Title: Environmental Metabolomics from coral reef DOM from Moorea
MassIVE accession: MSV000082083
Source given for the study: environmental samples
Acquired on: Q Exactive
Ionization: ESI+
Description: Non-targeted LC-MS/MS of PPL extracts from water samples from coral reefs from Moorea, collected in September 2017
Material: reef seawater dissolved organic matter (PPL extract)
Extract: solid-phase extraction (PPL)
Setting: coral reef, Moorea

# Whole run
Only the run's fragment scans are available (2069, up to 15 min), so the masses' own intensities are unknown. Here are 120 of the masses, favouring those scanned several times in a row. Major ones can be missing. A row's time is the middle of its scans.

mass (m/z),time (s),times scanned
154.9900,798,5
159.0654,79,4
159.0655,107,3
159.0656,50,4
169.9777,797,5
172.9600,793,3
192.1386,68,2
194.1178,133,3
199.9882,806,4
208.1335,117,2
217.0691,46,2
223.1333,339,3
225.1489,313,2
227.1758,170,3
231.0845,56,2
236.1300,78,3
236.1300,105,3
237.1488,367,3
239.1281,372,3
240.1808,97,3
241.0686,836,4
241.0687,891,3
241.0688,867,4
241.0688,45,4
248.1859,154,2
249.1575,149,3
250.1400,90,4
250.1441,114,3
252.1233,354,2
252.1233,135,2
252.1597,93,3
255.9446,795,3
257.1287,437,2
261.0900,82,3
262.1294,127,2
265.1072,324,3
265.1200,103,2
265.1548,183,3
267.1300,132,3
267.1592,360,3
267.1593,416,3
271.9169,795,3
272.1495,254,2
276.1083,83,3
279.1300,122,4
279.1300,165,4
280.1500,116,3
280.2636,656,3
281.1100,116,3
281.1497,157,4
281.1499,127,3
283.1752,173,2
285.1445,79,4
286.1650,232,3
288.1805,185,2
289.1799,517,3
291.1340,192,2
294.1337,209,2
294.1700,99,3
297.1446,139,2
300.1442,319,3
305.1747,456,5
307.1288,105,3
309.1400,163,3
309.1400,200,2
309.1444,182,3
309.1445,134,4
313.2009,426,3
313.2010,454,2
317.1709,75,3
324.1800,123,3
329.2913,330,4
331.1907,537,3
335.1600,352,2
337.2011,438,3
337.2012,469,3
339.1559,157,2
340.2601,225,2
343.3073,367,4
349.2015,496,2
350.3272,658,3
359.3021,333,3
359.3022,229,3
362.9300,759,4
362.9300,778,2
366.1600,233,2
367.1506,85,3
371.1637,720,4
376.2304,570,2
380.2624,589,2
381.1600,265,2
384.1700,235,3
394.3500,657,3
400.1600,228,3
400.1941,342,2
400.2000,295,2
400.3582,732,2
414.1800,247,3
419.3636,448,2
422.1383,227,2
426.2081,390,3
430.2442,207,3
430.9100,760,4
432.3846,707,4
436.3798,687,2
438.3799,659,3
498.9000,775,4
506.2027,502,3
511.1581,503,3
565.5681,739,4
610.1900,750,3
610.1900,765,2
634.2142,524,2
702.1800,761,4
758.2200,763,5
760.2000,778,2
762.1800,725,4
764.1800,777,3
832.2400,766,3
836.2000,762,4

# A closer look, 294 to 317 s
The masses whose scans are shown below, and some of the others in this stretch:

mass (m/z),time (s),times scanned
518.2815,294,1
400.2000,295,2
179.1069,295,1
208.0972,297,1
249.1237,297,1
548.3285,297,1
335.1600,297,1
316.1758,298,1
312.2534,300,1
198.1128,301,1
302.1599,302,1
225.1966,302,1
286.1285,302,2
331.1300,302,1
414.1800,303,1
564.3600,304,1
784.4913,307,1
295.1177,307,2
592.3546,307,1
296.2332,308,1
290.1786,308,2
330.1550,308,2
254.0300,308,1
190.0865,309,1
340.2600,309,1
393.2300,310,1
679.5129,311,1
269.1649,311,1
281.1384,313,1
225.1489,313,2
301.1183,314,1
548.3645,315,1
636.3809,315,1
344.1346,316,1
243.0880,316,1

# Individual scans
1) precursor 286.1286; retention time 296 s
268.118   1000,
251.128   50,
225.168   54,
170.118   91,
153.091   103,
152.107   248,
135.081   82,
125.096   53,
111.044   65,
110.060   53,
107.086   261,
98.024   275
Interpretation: Ion C13H20NO6+, likely [M+H]+ of C13H19NO6; structure open. Confidence 0.85.

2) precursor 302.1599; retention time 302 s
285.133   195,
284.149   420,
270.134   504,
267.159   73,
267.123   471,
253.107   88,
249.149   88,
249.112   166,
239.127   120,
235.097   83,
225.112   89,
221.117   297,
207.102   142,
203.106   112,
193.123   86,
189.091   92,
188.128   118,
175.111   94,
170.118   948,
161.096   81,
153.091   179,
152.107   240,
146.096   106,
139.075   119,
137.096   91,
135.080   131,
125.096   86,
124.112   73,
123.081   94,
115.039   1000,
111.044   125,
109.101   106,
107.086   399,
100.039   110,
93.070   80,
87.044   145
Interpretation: The ion is C14H24NO6+. Confidence 1.00.

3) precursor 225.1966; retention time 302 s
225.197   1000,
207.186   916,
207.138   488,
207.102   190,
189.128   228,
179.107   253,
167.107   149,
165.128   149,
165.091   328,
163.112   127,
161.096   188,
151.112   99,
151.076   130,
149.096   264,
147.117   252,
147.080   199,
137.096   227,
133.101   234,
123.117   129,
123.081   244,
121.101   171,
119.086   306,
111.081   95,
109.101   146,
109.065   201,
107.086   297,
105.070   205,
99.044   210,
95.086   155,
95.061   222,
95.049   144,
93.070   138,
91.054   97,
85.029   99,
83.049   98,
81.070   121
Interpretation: Mass differences fit H2O to 207.186. Fragment formulas: 207.186 C13H23N2+, 119.086 C9H11+. Ion C13H25N2O+, likely [M+H]+ of C13H24N2O; structure open. Confidence 0.86.

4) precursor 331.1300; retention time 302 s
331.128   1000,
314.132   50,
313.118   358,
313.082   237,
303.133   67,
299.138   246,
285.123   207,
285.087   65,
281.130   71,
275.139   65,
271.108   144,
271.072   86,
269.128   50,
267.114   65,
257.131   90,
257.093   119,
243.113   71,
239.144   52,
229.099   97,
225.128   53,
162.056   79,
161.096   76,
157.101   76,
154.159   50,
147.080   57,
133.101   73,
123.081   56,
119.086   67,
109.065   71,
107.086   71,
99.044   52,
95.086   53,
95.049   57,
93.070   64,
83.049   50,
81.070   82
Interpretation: Mass differences fit CH2O2 + H2O to 267.114. Ion formula probably C17H19N2O5+. Confidence 0.67.

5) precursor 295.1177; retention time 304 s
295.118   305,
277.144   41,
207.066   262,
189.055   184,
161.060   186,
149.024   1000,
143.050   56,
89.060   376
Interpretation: The ion is C15H19O6+. Confidence 0.92.

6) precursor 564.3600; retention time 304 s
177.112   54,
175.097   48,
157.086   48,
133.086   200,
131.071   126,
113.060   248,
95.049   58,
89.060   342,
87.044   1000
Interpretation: Fragment formulas: 113.060 C6H9O2+, 89.060 C4H9O2+, 87.044 C4H7O2+. Likely dodecaethylene glycol, OCCOCCOCCOCCOCCOCCOCCOCCOCCOCCOCCOCCO (C24H50O13, [M+NH4]+). Confidence 0.86. Class: Organooxygen compounds.
Candidates for C24H50O13 [M+NH4]+, with the chance of each:
  dodecaethylene glycol, OCCOCCOCCOCCOCCOCCOCCOCCOCCOCCOCCOCCO: 0.86
  other: 0.14

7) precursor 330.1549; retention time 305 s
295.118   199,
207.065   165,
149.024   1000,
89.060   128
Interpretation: Ion C15H24NO7+, likely [M+NH4]+ of C15H20O7; structure open. Confidence 0.98. Class: Benzene and substituted derivatives.

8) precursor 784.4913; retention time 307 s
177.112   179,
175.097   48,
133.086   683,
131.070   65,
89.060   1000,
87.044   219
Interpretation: Likely HO-PEG17-OH, OCCOCCOCCOCCOCCOCCOCCOCCOCCOCCOCCOCCOCCOCCOCCOCCOCCO (C34H70O18, [M+NH4]+). Confidence 0.87. Class: Organooxygen compounds.
Candidates for C34H70O18 [M+NH4]+, with the chance of each:
  HO-PEG17-OH, OCCOCCOCCOCCOCCOCCOCCOCCOCCOCCOCCOCCOCCOCCOCCOCCOCCO: 0.87
  other: 0.13

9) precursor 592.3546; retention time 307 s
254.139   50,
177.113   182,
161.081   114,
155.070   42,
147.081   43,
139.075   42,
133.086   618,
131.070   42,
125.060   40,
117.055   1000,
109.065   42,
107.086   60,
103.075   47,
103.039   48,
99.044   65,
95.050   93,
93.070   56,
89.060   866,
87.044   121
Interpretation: Likely COC(=O)COCCOCCOCCOCCOCCOCCOCCOCCOCCOCCOCCO (C25H50O14, [M+NH4]+). Confidence 0.71. Class: Carboxylic acids and derivatives.
Candidates for C25H50O14 [M+NH4]+, with the chance of each:
  COC(=O)COCCOCCOCCOCCOCCOCCOCCOCCOCCOCCOCCO: 0.71
  other: 0.29

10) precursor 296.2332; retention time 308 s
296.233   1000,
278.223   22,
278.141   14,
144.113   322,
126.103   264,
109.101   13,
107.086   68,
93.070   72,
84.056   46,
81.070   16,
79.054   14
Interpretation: Small ions: 144.113 C6H14N3O+, 126.103 C6H12N3+, 107.086 C8H11+, 93.070 C7H9+, 84.056 C3H6N3+. Formula candidates: C16H30N3O2+, score 0.85. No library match.

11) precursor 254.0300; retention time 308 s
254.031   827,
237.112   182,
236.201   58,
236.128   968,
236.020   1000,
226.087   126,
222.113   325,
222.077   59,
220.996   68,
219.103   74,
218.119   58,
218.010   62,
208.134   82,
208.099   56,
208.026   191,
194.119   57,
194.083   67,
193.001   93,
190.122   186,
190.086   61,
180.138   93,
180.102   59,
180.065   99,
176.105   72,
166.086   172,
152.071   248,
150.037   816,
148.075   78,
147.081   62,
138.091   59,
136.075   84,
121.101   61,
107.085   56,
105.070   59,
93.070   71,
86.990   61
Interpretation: Mass differences fit H2O to 236.020, CH2O2 to 208.026. No confident formula. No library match.

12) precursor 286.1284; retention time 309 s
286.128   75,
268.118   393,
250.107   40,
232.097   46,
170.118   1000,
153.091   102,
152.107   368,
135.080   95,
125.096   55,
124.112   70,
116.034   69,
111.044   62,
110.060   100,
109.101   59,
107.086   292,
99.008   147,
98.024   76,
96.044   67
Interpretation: Ion C13H20NO6+, likely [M+H]+ of C13H19NO6; structure open. Confidence 0.86.

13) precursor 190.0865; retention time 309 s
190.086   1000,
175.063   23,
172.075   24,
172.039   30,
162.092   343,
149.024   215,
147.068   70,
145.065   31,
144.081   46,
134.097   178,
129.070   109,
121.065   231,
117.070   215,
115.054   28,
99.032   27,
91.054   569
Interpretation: Fragment formulas: 162.092 C10H12NO+, 134.097 C9H12N+, 129.070 C10H9+, 121.065 C8H9O+, 117.070 C9H9+, 91.054 C7H7+. The ion is C11H12NO2+. Confidence 1.00.

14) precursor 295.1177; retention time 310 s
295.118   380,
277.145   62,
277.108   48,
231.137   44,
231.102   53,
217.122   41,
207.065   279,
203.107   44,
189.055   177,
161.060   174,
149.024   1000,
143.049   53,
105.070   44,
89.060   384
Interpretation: Appears at about the same time as scan 7, and the two masses fit one molecule, C15H20O7, as [M+NH4]+ there and [M+H-H2O]+ here. That would make the ion C15H19O6+.

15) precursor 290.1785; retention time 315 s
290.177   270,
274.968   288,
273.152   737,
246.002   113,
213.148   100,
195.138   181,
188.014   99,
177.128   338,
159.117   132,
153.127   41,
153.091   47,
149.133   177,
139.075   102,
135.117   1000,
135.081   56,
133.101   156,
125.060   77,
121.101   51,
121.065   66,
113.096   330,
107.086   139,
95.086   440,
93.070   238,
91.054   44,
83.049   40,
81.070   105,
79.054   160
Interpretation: The ion is C14H28NO3S+. Confidence 0.98.

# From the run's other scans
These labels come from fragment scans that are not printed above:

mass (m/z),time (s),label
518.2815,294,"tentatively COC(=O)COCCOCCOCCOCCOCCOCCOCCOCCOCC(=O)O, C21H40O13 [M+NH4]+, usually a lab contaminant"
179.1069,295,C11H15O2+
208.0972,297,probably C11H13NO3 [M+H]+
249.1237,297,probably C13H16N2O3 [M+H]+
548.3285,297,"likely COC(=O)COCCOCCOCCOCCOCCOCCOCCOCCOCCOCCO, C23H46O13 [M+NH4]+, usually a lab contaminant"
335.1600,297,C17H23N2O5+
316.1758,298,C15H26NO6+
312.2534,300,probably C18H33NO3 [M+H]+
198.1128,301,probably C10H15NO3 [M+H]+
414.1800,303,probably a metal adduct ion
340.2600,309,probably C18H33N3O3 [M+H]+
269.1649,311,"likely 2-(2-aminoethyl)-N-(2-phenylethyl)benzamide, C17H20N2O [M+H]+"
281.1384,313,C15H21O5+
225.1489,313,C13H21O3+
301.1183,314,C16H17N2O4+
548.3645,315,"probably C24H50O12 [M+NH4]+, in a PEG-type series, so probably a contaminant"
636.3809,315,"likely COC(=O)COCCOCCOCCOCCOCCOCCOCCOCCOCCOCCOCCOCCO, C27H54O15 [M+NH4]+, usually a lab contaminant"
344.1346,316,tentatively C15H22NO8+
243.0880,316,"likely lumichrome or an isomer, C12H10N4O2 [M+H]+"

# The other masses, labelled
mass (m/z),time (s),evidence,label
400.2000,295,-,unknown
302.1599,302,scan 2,C14H24NO6+
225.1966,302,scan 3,probably C13H24N2O [M+H]+
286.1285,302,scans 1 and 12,probably C13H19NO6 [M+H]+
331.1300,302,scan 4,tentatively C17H19N2O5+
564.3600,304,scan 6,"likely dodecaethylene glycol, C24H50O13 [M+NH4]+, usually a lab contaminant"
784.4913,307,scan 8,"likely HO-PEG17-OH, C34H70O18 [M+NH4]+, usually a lab contaminant"
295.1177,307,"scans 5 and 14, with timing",probably [M+H-H2O]+ of the molecule that gives 330.1550 (C15H20O7)
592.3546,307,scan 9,"likely COC(=O)COCCOCCOCCOCCOCCOCCOCCOCCOCCOCCOCCO, C25H50O14 [M+NH4]+, usually a lab contaminant"
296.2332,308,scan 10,unknown
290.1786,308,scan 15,C14H28NO3S+
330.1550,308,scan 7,probably C15H20O7 [M+NH4]+
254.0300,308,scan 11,unknown
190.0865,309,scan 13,C11H12NO2+
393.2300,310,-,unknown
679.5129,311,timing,probably [2M+H]+ of the molecule that gives 340.2600 (C18H33N3O3)

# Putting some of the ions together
- At 308 s, 2 masses probably come from one molecule, C15H20O7: 330.1550 [M+NH4]+ and 295.1177 [M+H-H2O]+.
- At 309 s, 2 masses probably come from one molecule, C18H33N3O3: 340.2600 [M+H]+ and 679.5129 [2M+H]+.